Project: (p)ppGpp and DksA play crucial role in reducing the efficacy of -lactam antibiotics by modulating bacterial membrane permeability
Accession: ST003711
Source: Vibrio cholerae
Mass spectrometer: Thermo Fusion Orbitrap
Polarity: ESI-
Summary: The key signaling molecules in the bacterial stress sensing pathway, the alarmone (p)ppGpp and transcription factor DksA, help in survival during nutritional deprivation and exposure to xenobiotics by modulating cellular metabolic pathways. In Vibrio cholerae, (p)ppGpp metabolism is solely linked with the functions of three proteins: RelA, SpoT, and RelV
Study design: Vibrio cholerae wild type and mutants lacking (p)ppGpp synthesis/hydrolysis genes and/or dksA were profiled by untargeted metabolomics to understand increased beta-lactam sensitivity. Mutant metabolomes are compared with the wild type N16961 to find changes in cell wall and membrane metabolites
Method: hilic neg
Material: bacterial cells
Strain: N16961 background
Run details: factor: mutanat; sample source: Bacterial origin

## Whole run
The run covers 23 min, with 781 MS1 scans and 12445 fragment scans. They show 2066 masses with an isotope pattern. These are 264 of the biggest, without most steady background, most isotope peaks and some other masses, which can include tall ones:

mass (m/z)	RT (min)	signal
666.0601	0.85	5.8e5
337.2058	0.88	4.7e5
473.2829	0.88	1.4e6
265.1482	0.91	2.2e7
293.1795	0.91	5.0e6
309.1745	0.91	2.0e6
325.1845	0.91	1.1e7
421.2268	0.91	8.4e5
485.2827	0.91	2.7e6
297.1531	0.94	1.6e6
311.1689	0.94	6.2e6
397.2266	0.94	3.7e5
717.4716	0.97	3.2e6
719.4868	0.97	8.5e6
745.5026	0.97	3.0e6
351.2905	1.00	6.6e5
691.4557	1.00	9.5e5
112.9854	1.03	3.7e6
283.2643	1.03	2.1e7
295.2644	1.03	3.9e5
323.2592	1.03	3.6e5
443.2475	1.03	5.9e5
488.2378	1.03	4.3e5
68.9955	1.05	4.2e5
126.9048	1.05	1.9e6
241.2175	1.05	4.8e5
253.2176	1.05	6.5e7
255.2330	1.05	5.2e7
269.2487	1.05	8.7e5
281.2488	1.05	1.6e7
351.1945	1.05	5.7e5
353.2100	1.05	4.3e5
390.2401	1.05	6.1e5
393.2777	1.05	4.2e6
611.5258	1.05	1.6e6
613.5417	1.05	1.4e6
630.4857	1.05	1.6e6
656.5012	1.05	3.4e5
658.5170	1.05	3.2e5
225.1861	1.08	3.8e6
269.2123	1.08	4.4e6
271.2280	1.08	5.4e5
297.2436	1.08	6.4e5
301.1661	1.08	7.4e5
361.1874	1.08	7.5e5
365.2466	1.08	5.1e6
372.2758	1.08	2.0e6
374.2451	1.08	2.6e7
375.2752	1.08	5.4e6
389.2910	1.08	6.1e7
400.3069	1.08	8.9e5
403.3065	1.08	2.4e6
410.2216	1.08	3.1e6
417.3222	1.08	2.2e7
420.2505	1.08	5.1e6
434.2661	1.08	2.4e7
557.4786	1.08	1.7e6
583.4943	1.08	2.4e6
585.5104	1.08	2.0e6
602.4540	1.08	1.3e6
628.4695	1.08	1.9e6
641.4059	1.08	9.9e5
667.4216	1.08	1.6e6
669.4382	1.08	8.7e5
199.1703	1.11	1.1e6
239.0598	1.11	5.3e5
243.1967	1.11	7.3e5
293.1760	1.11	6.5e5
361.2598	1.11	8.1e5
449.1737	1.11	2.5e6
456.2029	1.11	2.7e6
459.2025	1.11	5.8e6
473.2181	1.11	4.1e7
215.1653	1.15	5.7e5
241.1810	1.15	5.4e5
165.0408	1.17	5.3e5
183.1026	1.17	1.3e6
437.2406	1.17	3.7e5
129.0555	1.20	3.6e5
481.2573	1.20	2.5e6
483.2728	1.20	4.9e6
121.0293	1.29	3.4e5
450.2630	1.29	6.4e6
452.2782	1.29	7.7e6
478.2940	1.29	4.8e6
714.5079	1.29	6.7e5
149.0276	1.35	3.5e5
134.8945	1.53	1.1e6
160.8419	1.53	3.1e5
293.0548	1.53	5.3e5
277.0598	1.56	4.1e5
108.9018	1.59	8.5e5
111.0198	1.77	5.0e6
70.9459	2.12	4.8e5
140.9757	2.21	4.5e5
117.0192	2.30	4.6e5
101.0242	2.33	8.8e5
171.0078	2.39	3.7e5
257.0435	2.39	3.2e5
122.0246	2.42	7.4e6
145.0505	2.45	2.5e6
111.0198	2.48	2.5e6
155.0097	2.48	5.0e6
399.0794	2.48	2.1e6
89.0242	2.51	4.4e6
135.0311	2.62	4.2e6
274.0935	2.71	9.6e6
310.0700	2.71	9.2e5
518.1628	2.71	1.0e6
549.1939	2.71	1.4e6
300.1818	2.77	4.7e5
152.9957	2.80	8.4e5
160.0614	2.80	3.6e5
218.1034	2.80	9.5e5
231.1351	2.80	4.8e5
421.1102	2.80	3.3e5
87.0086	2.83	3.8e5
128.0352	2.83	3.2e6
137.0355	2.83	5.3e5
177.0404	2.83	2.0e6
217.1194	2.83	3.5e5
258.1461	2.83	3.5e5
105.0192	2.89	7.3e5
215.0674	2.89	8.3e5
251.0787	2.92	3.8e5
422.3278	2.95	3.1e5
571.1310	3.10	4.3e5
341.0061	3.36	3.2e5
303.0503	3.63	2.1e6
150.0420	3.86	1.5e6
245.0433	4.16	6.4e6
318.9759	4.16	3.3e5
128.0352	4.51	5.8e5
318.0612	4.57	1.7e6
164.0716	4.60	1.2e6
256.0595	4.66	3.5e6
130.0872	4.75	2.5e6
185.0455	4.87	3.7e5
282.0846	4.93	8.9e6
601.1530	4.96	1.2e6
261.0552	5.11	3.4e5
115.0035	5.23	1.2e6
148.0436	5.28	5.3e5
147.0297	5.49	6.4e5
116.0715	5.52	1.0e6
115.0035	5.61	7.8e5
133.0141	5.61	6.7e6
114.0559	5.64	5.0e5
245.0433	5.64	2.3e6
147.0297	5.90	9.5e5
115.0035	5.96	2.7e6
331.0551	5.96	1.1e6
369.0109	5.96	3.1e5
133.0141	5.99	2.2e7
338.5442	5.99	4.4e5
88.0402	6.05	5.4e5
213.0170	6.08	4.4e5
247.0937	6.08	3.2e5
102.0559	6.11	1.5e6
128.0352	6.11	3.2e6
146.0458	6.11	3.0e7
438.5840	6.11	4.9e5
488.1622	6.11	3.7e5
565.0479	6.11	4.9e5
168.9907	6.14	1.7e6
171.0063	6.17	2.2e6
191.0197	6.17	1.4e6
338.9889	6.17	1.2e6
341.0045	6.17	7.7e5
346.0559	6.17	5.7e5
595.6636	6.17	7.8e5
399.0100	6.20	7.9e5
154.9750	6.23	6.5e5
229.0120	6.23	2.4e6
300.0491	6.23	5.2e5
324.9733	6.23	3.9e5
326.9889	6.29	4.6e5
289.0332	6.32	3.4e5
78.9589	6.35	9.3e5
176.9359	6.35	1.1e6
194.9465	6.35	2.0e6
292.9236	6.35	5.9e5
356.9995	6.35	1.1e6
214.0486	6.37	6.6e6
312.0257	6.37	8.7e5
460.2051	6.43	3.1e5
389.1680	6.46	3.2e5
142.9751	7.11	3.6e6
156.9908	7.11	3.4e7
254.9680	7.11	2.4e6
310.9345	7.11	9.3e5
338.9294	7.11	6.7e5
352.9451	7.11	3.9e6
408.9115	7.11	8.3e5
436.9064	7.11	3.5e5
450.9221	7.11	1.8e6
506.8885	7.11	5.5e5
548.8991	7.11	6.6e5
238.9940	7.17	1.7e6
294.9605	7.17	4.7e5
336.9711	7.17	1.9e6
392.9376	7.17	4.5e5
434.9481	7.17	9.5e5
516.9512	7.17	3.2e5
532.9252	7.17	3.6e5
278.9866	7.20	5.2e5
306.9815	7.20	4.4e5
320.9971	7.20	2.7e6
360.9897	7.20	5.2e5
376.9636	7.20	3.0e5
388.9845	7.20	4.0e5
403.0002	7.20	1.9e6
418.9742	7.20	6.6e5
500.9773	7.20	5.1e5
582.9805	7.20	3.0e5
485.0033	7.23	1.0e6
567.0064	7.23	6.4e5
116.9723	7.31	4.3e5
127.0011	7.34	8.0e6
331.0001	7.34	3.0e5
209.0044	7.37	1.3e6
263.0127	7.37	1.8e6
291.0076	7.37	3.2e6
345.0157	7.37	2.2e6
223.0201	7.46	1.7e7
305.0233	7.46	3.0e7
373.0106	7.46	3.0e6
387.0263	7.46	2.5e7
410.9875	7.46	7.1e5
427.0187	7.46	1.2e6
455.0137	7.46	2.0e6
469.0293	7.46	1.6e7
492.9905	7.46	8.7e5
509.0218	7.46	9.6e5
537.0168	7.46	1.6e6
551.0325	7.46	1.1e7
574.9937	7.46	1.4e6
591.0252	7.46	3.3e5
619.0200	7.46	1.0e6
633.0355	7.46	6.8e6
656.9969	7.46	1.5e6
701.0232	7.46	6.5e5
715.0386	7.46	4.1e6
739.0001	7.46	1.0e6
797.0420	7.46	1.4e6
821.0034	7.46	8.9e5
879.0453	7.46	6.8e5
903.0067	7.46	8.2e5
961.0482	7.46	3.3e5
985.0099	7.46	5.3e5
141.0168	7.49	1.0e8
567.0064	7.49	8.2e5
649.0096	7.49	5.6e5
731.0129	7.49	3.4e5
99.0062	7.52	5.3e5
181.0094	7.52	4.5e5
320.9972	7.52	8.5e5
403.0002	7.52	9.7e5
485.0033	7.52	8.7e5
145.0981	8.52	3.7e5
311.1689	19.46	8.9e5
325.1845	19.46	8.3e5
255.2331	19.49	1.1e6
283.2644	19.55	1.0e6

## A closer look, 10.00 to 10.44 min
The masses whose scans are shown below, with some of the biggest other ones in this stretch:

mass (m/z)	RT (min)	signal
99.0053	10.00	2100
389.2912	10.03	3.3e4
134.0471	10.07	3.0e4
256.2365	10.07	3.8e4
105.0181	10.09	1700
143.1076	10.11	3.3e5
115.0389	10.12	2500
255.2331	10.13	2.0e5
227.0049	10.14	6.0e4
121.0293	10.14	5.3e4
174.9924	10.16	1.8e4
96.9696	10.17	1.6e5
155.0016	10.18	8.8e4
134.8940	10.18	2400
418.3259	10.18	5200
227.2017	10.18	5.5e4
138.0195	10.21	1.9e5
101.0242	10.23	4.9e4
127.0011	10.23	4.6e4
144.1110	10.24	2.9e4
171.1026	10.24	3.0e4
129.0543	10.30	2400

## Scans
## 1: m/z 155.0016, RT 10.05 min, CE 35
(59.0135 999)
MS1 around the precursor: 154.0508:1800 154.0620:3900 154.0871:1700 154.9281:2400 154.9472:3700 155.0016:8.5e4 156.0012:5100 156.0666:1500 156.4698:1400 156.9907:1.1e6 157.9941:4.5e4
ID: Ion formula probably C3H7O5S-. The call may need more than this one scan. Estimated probability 0.80.
Structure candidates for C3H8O5S [M-H]-, most likely first:
  LLQ, O=S(=O)(O)CC(O)CO, p=45%
  2,2-dihydroxypropane-1-sulfonic acid, CC(O)(O)CS(=O)(=O)O, p=3%
  something else, p=52%
Peak assignments:
  59.0135: C2H3O2- (CH4O3S lost)

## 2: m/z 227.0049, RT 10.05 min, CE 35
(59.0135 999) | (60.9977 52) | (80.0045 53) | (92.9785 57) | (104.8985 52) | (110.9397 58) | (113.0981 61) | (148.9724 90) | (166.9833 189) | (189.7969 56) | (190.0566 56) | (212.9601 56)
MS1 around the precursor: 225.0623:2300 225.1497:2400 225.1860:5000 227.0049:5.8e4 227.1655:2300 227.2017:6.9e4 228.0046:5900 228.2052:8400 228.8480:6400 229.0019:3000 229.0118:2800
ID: Unknown. The spectrum may be mixed.

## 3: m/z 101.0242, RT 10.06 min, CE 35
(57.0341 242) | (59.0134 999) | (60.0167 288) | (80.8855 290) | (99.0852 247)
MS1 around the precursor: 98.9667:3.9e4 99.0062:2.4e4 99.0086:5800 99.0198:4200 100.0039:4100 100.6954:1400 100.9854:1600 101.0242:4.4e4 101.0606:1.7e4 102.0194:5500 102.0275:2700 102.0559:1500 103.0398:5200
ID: Ion formula C4H5O3-; adduct and structure open. Estimated probability 0.94.
Peak assignments:
  57.0341: C3H5O- (CO2 lost)
  59.0134: C2H3O2- (C2H2O lost)

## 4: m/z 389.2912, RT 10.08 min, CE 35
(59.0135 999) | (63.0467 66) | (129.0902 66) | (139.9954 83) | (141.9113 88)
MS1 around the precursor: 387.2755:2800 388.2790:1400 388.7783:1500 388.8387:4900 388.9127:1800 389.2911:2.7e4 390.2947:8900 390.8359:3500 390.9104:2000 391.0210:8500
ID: Ion formula C21H41O6-; adduct and structure open. Estimated probability 0.92.
Peak assignments:
  59.0135: C2H3O2-

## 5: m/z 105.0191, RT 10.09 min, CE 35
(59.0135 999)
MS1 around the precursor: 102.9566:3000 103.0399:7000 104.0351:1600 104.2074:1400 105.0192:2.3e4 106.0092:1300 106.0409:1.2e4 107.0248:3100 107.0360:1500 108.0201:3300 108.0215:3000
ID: Ion formula probably C3H5O4-. Estimated probability 0.89.
Peak assignments:
  59.0135: C2H3O2- (CH2O2 lost)

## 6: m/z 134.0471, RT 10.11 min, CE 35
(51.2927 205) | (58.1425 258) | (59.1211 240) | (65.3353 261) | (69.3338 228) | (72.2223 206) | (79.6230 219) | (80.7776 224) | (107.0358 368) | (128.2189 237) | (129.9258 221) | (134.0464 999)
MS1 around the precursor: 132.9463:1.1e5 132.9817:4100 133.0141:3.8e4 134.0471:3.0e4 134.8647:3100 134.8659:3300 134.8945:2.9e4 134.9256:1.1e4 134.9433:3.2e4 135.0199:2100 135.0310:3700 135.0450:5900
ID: Ion formula C5H4N5-; adduct and structure open. This scan alone may not settle the call. Some main peaks are unassigned, so the spectrum may be mixed.

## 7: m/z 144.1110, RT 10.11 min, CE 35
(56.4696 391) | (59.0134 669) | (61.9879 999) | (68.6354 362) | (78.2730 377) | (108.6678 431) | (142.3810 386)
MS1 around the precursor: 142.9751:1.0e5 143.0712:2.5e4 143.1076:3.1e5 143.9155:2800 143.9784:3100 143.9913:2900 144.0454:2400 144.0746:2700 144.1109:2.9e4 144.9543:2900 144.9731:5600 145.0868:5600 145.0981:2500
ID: Ion formula probably C8H15O2-. The selected precursor is its M+1 isotope peak.

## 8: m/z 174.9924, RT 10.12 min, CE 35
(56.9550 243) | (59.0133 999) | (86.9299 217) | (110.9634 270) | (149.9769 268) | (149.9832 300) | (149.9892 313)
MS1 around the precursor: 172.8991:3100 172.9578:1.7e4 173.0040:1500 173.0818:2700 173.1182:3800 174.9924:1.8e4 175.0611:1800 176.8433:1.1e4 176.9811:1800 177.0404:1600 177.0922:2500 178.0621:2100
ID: Likely inorganic or metal-containing ion. Estimated probability 0.65.

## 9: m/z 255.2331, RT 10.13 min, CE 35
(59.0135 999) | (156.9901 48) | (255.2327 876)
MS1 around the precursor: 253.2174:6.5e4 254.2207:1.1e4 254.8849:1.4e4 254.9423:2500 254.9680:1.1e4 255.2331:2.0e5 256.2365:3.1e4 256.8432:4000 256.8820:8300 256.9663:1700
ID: Ion formula C16H31O2-; adduct and structure open. Estimated probability 0.98.
Structure candidates for C16H32O2 [M-H]-, most likely first:
  tetradecan-2-yl acetate, CCCCCCCCCCCCC(C)OC(C)=O, p=8%
  Tetradecyl acetate, CCCCCCCCCCCCCCOC(C)=O, p=7%
  tetradecan-6-yl acetate, CCCCCCCCC(CCCCC)OC(C)=O, p=5%
  tetradecan-7-yl acetate, CCCCCCCC(CCCCCC)OC(C)=O, p=5%
  something else, p=75%
Peak assignments:
  59.0135: C2H3O2- (C14H28 lost)
  255.2327: C16H31O2- precursor

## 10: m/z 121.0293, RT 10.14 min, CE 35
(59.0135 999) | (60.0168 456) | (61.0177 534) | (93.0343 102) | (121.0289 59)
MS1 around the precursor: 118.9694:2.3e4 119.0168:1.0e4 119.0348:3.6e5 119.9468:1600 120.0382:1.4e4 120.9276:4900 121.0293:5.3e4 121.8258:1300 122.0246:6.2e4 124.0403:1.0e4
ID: Likely formula C7H6O2 ([M-H]-, ion C7H5O2-).

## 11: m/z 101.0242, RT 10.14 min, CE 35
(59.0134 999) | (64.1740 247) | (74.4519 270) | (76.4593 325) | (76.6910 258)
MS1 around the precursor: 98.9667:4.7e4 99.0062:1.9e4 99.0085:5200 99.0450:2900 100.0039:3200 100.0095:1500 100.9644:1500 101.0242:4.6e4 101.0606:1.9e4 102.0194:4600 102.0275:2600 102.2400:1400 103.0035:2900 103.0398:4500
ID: Ion formula C4H5O3-; adduct and structure open. This scan alone may not settle the call.

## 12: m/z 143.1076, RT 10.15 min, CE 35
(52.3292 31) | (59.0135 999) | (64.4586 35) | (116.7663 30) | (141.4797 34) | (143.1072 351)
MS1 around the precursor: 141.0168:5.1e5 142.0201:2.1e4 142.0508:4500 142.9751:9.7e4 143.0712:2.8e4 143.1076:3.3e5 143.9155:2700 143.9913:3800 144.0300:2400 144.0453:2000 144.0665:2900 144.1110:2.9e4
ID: Likely formula C8H16O2 ([M-H]-, ion C8H15O2-). Estimated probability 0.85.
Structure candidates for C8H16O2 [M-H]-, most likely first:
  octanoate, CCCCCCCC(=O)O, p=27%
  Hexyl acetate, CCCCCCOC(C)=O, p=6%
  something else, p=67%
Peak assignments:
  59.0135: C2H3O2- (C6H12 lost)
  143.1072: C8H15O2- precursor

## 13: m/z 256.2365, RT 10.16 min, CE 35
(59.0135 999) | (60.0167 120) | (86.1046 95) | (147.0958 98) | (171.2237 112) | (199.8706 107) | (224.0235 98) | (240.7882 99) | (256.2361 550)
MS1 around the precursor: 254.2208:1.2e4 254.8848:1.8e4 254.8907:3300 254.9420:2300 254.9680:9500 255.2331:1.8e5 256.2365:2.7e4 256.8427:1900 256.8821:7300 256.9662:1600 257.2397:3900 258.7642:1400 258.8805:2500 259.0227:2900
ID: Likely formula C16H32O2 ([M-H]-, ion C16H31O2-). The selected precursor is its M+1 isotope peak. Estimated probability 0.87.

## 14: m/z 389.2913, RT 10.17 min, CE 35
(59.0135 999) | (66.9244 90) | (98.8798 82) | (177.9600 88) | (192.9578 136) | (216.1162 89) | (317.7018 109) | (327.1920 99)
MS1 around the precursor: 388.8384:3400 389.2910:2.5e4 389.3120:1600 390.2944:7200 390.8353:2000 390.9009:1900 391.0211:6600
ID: Ion formula probably C21H41O6-. Estimated probability 0.59.
Peak assignments:
  59.0135: C2H3O2-

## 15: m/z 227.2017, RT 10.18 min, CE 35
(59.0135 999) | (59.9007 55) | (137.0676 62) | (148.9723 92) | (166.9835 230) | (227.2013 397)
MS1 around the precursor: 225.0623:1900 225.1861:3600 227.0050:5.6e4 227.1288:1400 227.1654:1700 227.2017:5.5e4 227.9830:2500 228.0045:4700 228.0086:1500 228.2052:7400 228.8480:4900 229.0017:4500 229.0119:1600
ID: Likely formula C14H28O2 ([M-H]-, ion C14H27O2-). Estimated probability 0.94.
Structure candidates for C14H28O2 [M-H]-, most likely first:
  Dodecyl acetate, CCCCCCCCCCCCOC(C)=O, p=11%
  Myristic acid, CCCCCCCCCCCCCC(=O)O, p=10%
  something else, p=79%
Peak assignments:
  59.0135: C2H3O2- (C12H24 lost)
  227.2013: C14H27O2- precursor

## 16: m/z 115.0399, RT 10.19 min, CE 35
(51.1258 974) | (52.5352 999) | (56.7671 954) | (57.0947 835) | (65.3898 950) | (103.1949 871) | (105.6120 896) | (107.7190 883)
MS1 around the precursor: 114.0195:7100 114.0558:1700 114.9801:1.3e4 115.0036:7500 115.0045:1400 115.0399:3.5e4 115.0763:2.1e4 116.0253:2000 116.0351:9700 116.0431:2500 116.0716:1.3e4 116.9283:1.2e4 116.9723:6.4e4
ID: Ion formula C5H7O3-; adduct and structure open. This scan alone may not settle the call. Some main peaks are unassigned, so the spectrum may be mixed. The spectrum may be mixed.

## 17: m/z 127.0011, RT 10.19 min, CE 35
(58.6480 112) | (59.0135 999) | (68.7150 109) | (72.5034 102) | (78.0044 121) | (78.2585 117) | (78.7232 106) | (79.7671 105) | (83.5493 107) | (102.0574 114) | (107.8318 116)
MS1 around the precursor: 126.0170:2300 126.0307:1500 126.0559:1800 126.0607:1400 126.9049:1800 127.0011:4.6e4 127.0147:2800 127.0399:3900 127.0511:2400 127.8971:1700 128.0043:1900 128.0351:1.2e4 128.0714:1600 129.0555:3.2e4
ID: Ion formula probably C3H4NaO4-. Another ion of the same compound would help confirm this. Some main peaks are unassigned, so the spectrum may be mixed.

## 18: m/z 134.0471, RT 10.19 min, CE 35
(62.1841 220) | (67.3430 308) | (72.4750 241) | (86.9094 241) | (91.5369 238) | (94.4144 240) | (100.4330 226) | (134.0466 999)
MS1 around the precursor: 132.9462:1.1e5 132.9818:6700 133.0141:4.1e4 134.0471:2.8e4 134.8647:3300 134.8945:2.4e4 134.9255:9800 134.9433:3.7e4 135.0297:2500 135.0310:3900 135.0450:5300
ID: Ion formula C5H4N5-; adduct and structure open. This scan alone may not settle the call. Some main peaks are unassigned, so the spectrum may be mixed.

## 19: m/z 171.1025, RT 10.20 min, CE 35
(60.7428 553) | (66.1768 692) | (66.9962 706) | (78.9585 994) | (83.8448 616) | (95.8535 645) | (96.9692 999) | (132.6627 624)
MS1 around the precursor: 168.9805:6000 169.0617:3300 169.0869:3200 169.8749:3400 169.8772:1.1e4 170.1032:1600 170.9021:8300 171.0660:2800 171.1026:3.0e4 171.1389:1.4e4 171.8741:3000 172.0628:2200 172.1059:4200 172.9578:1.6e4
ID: Ion formula probably C9H15O3-. Some main peaks are unassigned, so the spectrum may be mixed.

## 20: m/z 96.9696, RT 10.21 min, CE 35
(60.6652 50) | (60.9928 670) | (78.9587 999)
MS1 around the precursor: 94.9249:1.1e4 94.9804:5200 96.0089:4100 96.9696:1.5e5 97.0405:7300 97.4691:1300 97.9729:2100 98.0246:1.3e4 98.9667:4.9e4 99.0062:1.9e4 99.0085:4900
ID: Ion formula probably CH2ClO3-. This scan alone may not settle the call. Estimated probability 0.71.
Structure candidates, most likely first:
  chloromethanetriol, OC(O)(O)Cl as [M-H]-, p=19%
  Carbonic acid, O=C(O)O as [M+Cl]-, p=3%
  something else, p=78%
Peak assignments:
  60.9928: CHO3- (HCl lost)
  78.9587: CClO2- (H2O lost)

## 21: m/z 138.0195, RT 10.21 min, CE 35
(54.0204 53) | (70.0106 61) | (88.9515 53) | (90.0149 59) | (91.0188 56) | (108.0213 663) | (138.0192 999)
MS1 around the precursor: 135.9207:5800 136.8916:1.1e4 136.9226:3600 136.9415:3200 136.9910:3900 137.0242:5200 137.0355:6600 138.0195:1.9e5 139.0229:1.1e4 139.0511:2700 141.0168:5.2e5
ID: [M-H]- of C6H5NO3; best candidate, uncertain: 2-nitrophenol, O=[N+]([O-])c1ccccc1O.

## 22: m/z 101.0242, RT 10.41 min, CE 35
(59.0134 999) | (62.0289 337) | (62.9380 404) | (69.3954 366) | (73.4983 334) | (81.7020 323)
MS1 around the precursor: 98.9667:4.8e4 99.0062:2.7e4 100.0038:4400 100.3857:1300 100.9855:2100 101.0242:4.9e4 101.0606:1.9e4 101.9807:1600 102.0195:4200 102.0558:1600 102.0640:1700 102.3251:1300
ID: Ion formula C4H5O3-; adduct and structure open. This scan alone may not settle the call. Some main peaks are unassigned, so the spectrum may be mixed.

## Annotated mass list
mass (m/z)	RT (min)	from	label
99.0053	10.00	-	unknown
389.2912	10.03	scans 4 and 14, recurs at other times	C21H41O6- (perhaps background, or a peak's tail)
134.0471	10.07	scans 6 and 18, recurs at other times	probably C5H4N5- (the spectrum may be mixed) (perhaps background, or a peak's tail)
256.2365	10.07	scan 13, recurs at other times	perhaps an isotope peak of C16H31O2- (perhaps background, or a peak's tail)
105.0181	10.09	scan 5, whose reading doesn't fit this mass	unknown
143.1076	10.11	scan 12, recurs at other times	probably C8H16O2 [M-H]- (perhaps background, or a peak's tail)
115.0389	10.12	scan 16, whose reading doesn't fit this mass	unknown
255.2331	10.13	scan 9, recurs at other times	C16H31O2- (perhaps background, or a peak's tail)
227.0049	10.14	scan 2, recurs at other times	unknown (perhaps background, or a peak's tail)
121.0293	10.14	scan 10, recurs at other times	probably C7H6O2 [M-H]- (perhaps background, or a peak's tail)
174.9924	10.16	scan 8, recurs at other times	probably an inorganic or metal-containing ion (perhaps background, or a peak's tail)
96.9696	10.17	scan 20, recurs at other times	tentatively CH2ClO3- (perhaps background, or a peak's tail)
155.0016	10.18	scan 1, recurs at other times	tentatively C3H7O5S- (perhaps background, or a peak's tail)
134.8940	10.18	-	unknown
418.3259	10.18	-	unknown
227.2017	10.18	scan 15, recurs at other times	probably C14H28O2 [M-H]- (perhaps background, or a peak's tail)
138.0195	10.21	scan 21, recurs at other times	tentatively 2-nitrophenol, C6H5NO3 [M-H]- (perhaps background, or a peak's tail)
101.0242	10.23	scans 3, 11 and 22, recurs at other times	C4H5O3- (perhaps background, or a peak's tail)
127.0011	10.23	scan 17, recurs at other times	tentatively C3H4NaO4- (the spectrum may be mixed) (perhaps background, or a peak's tail)
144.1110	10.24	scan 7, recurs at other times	perhaps an isotope peak of C8H15O2- (perhaps background, or a peak's tail)
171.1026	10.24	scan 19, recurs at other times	tentatively C9H15O3- (the spectrum may be mixed) (perhaps background, or a peak's tail)
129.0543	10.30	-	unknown